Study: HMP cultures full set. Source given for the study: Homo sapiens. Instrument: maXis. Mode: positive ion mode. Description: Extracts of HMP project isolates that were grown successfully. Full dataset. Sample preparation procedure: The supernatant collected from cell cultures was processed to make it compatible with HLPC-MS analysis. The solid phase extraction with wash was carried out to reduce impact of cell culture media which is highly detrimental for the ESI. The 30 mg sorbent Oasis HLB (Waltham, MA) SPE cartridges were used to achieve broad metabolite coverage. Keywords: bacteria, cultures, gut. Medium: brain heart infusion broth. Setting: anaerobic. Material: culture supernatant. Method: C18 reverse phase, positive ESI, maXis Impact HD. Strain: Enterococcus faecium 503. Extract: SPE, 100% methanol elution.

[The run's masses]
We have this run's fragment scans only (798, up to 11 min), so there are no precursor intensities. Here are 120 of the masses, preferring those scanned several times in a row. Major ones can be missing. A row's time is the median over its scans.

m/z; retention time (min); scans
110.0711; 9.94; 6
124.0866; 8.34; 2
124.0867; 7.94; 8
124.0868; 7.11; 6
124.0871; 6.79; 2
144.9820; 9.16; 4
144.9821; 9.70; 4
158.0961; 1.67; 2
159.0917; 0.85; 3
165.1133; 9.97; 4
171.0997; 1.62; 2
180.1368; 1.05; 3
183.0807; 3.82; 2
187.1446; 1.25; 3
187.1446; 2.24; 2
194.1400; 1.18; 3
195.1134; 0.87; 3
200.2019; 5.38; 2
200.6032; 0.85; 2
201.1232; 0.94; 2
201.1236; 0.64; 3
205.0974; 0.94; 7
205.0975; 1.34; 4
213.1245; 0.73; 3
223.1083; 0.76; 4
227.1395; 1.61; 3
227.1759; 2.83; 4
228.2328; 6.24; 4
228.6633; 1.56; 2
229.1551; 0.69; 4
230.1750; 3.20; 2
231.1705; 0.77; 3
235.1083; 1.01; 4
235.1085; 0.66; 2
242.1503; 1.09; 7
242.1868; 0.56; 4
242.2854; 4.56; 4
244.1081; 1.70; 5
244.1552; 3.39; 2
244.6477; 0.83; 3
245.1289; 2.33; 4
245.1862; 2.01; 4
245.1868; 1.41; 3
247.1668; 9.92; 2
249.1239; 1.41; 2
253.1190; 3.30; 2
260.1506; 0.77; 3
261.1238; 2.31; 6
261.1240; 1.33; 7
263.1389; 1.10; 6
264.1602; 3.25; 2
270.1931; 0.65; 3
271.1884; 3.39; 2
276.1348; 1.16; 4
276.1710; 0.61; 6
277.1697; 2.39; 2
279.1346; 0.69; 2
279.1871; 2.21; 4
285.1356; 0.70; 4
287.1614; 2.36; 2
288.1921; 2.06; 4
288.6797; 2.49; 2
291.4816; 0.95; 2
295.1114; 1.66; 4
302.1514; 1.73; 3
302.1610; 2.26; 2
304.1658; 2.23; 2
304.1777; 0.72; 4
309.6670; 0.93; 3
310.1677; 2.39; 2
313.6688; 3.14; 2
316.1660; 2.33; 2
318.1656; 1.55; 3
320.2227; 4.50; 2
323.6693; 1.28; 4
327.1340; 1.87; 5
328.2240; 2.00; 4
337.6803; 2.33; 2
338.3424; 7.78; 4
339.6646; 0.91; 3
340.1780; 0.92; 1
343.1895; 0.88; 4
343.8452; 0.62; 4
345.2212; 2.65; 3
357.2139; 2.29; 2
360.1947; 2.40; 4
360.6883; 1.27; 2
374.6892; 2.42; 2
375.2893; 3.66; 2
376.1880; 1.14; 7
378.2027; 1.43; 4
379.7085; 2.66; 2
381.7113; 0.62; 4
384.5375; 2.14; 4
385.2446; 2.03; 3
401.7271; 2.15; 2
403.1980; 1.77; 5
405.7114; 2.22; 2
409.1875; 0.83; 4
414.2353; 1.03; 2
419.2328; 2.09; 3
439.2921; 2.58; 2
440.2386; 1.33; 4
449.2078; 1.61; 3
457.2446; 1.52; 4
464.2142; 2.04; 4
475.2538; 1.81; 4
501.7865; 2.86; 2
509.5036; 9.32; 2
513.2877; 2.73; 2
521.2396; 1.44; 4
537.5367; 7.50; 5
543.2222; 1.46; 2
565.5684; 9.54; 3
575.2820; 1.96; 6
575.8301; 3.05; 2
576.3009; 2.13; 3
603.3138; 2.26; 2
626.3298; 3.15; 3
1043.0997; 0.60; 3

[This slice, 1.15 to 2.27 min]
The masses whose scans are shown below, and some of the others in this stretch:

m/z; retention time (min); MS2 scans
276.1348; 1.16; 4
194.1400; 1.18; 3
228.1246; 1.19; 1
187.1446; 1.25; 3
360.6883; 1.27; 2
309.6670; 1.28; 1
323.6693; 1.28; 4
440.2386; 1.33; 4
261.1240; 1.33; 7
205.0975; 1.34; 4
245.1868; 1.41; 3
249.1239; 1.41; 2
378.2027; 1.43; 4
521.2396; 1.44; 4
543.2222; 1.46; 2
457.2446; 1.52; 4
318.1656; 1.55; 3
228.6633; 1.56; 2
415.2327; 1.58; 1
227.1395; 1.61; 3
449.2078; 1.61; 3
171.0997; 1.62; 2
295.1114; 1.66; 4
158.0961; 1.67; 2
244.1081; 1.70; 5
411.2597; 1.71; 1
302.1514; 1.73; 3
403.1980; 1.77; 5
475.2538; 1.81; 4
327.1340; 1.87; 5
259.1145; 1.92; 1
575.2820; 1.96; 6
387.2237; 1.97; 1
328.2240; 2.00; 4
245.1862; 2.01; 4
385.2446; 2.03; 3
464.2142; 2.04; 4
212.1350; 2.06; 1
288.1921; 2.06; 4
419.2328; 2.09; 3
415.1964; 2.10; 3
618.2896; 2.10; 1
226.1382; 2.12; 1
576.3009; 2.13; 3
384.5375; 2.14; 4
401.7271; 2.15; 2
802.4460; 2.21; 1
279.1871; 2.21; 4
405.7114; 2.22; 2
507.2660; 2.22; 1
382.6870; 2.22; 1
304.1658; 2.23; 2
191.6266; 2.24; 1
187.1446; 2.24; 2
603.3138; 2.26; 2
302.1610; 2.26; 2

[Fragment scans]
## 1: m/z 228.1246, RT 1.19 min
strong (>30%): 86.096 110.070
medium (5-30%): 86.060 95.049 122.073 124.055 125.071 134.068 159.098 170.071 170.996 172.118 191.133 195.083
Ion formula probably C11H18NO4+. This scan alone may not settle the call.
Peak formulas, by exact mass:
- 86.060 C4H8NO+
- 86.096 C5H12N+
- 95.049 C6H7O+
- 122.073 C8H10O+•

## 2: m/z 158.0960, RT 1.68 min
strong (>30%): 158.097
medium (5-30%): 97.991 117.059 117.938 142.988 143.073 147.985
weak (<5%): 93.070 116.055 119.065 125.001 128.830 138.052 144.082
Likely formula C11H11N ([M+H]+, ion C11H12N+).

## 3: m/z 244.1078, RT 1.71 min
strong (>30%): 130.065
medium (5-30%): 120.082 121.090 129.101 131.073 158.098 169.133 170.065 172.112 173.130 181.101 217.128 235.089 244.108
Likely formula C13H13N3O2 ([M+H]+, ion C13H14N3O2+).
Peak formulas, by exact mass:
- 130.065 C9H8N+
- 131.073 C9H9N+•
- 172.112 C12H14N+ (loss of CN2O2)
- 244.108 C13H14N3O2+ (precursor)

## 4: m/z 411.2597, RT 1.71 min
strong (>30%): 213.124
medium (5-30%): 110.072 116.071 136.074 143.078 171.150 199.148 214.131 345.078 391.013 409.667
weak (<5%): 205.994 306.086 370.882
[M+H]+ of C20H34N4O5; a weak lead is CC(C)C(N)C(=O)NC(C(=O)N1CCCC1C(=O)N1CCCC1C(=O)O)C(C)C or something close to it. This scan alone may not settle the call.
Peak formulas, by exact mass:
- 110.072 C5H8N3+
- 116.071 C5H10NO2+
- 136.074 C8H10NO+
- 171.150 C9H19N2O+
- 199.148 C15H19+
- 213.124 C13H15N3+•

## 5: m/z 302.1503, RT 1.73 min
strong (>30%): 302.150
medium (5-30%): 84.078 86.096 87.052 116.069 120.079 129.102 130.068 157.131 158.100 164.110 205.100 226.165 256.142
Ion formula probably C16H20N3O3+. This scan alone may not settle the call.

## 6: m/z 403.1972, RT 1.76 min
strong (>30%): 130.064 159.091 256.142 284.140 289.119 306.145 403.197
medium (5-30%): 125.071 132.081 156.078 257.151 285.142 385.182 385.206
[M+H]+ of C20H26N4O5; a weak lead is CC(O)C(NC(=O)C(Cc1c[nH]c2ccccc12)NC(=O)C1CCCN1)C(=O)O or something close to it. Likely class: Carboxylic acids and derivatives.
Peak formulas, by exact mass:
- 125.071 C6H9N2O+
- 130.064 C9H8N+
- 132.081 C9H10N+
- 159.091 C10H11N2+
- 256.142 C15H18N3O+
- 284.140 C16H18N3O2+
- 289.119 C15H17N2O4+
- 306.145 C15H20N3O4+ (loss of C5H7NO)
- 403.197 C20H27N4O5+ (precursor)

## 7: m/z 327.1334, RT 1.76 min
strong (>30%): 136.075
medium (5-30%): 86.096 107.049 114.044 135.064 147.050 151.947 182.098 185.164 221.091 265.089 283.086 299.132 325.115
Likely formula C18H18N2O4 ([M+H]+, ion C18H19N2O4+). Likely class: Carboxylic acids and derivatives.
Ranked candidates for C18H18N2O4 [M+H]+:
- O=C1NC(Cc2ccc(O)cc2)C(=O)NC1Cc1ccc(O)cc1 (0.49)
- other (0.51)
Peak formulas, by exact mass:
- 86.096 C5H12N+
- 107.049 C7H7O+
- 135.064 C5H11O4+
- 136.075 C8H10NO+
- 221.091 C11H13N2O3+

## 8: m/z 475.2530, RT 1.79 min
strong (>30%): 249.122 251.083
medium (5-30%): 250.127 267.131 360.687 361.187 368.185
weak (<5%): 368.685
The ion is C22H36N4NaO6+. This scan alone may not settle the call.

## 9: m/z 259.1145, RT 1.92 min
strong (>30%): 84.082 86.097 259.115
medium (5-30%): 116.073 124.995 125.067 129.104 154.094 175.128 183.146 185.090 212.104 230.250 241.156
No confident formula. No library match.

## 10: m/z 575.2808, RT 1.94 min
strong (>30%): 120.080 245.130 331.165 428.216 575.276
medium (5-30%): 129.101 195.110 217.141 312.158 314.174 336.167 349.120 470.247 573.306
[M+H]+ of C27H38N6O8; a weak lead is NC(=O)CCC(NC(=O)C1CCCN1C(=O)C1CCCN1C(=O)C(N)Cc1ccccc1)C(=O)NC(CO)C(=O)O or something close to it. Likely class: Polypeptides. This scan alone may not settle the call.
Peak formulas, by exact mass:
- 217.141 C7H17N6O2+
- 312.158 C19H22NO3+
- 314.174 C19H24NO3+
- 331.165 C18H23N2O4+
- 349.120 C11H19N5O8+•
- 428.216 C23H30N3O5+
- 470.247 C22H36N3O8+
- 575.276 C27H39N6O8+ (precursor)

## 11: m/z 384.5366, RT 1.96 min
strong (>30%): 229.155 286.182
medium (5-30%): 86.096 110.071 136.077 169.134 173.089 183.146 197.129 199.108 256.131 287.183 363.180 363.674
Small ions: 169.134 C9H17N2O+, 86.096 C5H12N+. Commonly read as 86.096 (leucine or isoleucine immonium), though other structures fit. No confident formula. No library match.

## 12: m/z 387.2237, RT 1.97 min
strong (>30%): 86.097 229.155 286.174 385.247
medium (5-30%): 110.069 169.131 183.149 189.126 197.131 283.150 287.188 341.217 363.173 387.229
Ion formula probably C17H31N4O6+.
Ranked candidates for C17H30N4O6 [M+H]+:
- CC(C)CC(NC(=O)C1CCCN1C(=O)CNC(=O)C(N)C(C)O)C(=O)O (in silico) (0.04)
- CCC(C)C(NC(=O)C1CCCN1C(=O)CNC(=O)C(N)C(C)O)C(=O)O (in silico) (0.03)
- CC(C)CC(NC(=O)C1CCCN1C(=O)C(N)C(C)O)C(=O)NCC(=O)O (in silico) (0.03)
- other (0.90)
Peak formulas, by exact mass:
- 86.097 C5H12N+
- 183.149 C10H19N2O+
- 189.126 C13H17O+
- 197.131 C15H17+
- 229.155 C11H21N2O3+
- 283.150 C13H21N3O4+•
- 286.174 C13H24N3O4+
- 341.217 C16H29N4O4+ (loss of CH2O2)

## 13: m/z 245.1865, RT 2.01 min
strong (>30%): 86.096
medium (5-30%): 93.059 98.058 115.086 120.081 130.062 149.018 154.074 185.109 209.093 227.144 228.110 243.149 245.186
Ion formula probably C12H25N2O3+. Likely class: Carboxylic acids and derivatives.
Peak formulas, by exact mass:
- 86.096 C5H12N+
- 115.086 C5H11N2O+
- 245.186 C12H25N2O3+ (precursor)

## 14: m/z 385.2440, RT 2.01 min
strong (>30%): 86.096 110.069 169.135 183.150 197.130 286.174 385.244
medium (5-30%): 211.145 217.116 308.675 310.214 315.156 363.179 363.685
The ion is C18H33N4O5+. This scan alone may not settle the call.

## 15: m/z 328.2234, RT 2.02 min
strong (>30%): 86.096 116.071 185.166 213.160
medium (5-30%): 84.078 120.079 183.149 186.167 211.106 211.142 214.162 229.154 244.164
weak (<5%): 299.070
The ion is C16H30N3O4+. Likely class: Carboxylic acids and derivatives.
Peak formulas, by exact mass:
- 86.096 C5H12N+
- 116.071 C5H10NO2+
- 183.149 C10H19N2O+
- 211.106 C10H15N2O3+
- 211.142 C11H19N2O2+
- 213.160 C11H21N2O2+
- 229.154 C11H21N2O3+ (loss of C5H9NO)
- 244.164 C11H22N3O3+ (loss of C5H8O)

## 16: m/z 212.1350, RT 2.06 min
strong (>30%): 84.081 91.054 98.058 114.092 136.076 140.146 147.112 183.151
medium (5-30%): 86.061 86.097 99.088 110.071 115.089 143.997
Small ions: 147.112 C6H15N2O2+, 84.081 C5H10N+. Commonly read as 84.081 (lysine or pipecolate immonium), though other structures fit. No confident formula. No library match.

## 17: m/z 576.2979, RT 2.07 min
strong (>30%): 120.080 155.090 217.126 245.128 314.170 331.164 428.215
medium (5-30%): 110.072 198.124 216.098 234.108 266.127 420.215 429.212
Ion formula probably C28H42N5O8+. This scan alone may not settle the call.
Peak formulas, by exact mass:
- 110.072 C5H8N3+
- 234.108 C8H16N3O5+
- 245.128 C14H17N2O2+
- 266.127 C16H16N3O+
- 314.170 C14H24N3O5+
- 331.164 C18H23N2O4+
- 429.212 C22H29N4O5+

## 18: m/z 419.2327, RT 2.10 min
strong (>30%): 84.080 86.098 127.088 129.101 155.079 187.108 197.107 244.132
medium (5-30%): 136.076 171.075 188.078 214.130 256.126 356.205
Small ions: 136.076 C8H10NO+, 84.080 C5H10N+. Commonly read as 136.076 (tyrosine immonium), 84.080 (lysine or pipecolate immonium), though other structures fit. No confident formula. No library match.

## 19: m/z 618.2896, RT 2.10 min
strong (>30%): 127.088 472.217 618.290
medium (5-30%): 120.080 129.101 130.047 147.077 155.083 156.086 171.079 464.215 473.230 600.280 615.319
Likely formula C28H39N7O9 ([M+H]+, ion C28H40N7O9+). Likely class: Polypeptides.
Ranked candidates for C28H39N7O9 [M+H]+:
- NCC(=O)N1CCCC1C(=O)N1CC(O)CC1C(=O)NCC(=O)NC(Cc1ccccc1)C(=O)NC(CCC(N)=O)C(=O)O (in silico) (0.15)
- other (0.85)
Peak formulas, by exact mass:
- 129.101 C6H13N2O+
- 147.077 C5H11N2O3+
- 171.079 C12H11O+
- 600.280 C28H38N7O8+ (loss of H2O)
- 618.290 C28H40N7O9+ (precursor)

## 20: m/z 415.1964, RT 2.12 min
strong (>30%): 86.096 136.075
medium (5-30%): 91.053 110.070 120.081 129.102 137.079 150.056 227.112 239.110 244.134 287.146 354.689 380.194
Likely formula C21H26N4O5 ([M+H]+, ion C21H27N4O5+). This scan alone may not settle the call.
Peak formulas, by exact mass:
- 86.096 C5H12N+
- 91.053 C7H7+
- 129.102 C6H13N2O+
- 136.075 C8H10NO+
- 150.056 C8H8NO2+
- 227.112 C9H15N4O3+
- 244.134 C15H18NO2+
- 287.146 C12H21N3O5+•

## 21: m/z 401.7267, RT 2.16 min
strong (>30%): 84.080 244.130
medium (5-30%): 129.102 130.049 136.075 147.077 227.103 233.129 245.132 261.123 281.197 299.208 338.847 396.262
Small ions: 130.049 C5H8NO3+, 84.080 C5H10N+. Commonly read as 84.080 (lysine or pipecolate immonium), though other structures fit. No confident formula. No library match.

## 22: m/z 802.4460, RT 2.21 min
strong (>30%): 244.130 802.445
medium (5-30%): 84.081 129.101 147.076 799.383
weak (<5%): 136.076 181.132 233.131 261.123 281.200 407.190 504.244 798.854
[M+H]+ of C38H59N9O10; a weak lead is CC(NC(=O)C(N)CCCCN)C(=O)NC(C(=O)N1CCCC1C(=O)NC(Cc1ccc(O)cc1)C(=O)N1CCCC1C(=O)NC(CCC(N)=O)C(=O)O)C(C)C or something close to it.
Peak formulas, by exact mass:
- 84.081 C5H10N+
- 129.101 C6H13N2O+
- 136.076 C8H10NO+
- 147.076 C5H11N2O3+
- 233.131 C18H17+
- 261.123 C14H17N2O3+
- 281.200 C19H25N2+
- 802.445 C38H60N9O10+ (precursor)

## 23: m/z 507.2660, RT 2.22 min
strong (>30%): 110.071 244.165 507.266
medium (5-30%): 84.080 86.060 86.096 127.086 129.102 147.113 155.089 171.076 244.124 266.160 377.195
Small ions: 86.096 C5H12N+, 86.060 C4H8NO+, 84.080 C5H10N+. Commonly read as 84.080 (lysine or pipecolate immonium), though other structures fit. No confident formula. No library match.

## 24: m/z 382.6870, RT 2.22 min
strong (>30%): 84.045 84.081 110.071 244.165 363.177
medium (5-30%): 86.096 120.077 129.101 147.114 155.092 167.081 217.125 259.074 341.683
Small ions: 86.096 C5H12N+, 84.081 C5H10N+, 84.045 C4H6NO+. Commonly read as 86.096 (leucine or isoleucine immonium), 84.081 (lysine or pipecolate immonium), 84.045 (glutamate or glutamine fragment), though other structures fit. No confident formula. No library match.

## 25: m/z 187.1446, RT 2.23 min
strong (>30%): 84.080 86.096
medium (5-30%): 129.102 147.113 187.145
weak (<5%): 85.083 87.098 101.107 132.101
Likely formula C9H18N2O2 ([M+H]+, ion C9H19N2O2+). Likely class: Carboxylic acids and derivatives.
Peak formulas, by exact mass:
- 84.080 C5H10N+
- 86.096 C5H12N+
- 101.107 C5H13N2+ (loss of C4H6O2)
- 129.102 C6H13N2O+ (loss of C3H6O)
- 132.101 C6H14NO2+ (loss of C3H5N)
- 147.113 C6H15N2O2+ (loss of C3H4)
- 187.145 C9H19N2O2+ (precursor)

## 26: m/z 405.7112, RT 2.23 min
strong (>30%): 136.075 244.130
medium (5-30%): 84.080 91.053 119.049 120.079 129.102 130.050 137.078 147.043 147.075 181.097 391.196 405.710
Small ions: 147.075 C5H11N2O3+, 130.050 C5H8NO3+, 84.080 C5H10N+. No confident formula. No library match.

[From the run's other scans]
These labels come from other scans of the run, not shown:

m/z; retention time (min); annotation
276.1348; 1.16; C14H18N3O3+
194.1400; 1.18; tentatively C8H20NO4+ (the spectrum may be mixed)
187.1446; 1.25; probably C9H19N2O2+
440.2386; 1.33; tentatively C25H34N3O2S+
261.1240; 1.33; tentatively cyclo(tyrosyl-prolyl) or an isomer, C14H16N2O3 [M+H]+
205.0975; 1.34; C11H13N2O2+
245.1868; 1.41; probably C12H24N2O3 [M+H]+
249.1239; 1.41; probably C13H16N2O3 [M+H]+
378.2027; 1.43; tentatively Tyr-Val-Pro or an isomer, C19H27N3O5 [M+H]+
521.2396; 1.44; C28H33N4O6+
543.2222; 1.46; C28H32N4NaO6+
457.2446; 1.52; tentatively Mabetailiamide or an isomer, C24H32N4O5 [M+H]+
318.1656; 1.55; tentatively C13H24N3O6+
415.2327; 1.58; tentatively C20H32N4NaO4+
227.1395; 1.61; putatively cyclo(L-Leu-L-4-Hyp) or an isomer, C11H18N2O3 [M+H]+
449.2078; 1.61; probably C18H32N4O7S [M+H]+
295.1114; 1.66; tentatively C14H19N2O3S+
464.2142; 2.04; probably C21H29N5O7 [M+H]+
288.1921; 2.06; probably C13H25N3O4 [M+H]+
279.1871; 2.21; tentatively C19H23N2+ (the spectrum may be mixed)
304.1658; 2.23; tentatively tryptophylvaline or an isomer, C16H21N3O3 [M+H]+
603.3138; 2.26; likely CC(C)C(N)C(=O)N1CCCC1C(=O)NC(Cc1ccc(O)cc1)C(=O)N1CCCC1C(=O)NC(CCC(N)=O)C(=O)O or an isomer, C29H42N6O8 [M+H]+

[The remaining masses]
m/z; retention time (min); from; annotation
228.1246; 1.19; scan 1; tentatively C11H18NO4+
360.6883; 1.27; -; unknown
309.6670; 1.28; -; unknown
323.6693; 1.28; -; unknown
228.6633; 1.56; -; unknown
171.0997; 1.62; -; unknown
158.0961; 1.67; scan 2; probably C11H11N [M+H]+
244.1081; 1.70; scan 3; probably C13H13N3O2 [M+H]+
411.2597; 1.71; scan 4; tentatively CC(C)C(N)C(=O)NC(C(=O)N1CCCC1C(=O)N1CCCC1C(=O)O)C(C)C or an isomer, C20H34N4O5 [M+H]+
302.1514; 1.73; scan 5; tentatively C16H20N3O3+
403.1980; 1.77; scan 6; tentatively CC(O)C(NC(=O)C(Cc1c[nH]c2ccccc12)NC(=O)C1CCCN1)C(=O)O or an isomer, C20H26N4O5 [M+H]+
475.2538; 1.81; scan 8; probably C22H36N4NaO6+
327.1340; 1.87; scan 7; probably C18H18N2O4 [M+H]+
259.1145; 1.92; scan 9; unknown
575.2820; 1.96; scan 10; tentatively NC(=O)CCC(NC(=O)C1CCCN1C(=O)C1CCCN1C(=O)C(N)Cc1ccccc1)C(=O)NC(CO)C(=O)O or an isomer, C27H38N6O8 [M+H]+
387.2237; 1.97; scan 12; tentatively C17H31N4O6+
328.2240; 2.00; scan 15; C16H30N3O4+
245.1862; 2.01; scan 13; tentatively C12H25N2O3+
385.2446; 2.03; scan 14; probably C18H33N4O5+
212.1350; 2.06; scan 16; unknown
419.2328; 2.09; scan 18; unknown
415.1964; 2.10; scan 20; probably C21H26N4O5 [M+H]+
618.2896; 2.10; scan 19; probably C28H39N7O9 [M+H]+
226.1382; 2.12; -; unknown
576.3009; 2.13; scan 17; tentatively C28H42N5O8+
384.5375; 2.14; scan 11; unknown
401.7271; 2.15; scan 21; unknown
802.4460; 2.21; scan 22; tentatively CC(NC(=O)C(N)CCCCN)C(=O)NC(C(=O)N1CCCC1C(=O)NC(Cc1ccc(O)cc1)C(=O)N1CCCC1C(=O)NC(CCC(N)=O)C(=O)O)C(C)C or an isomer, C38H59N9O10 [M+H]+
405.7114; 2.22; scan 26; unknown
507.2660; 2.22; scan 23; unknown
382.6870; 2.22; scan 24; unknown
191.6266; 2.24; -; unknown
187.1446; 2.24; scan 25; probably C9H18N2O2 [M+H]+
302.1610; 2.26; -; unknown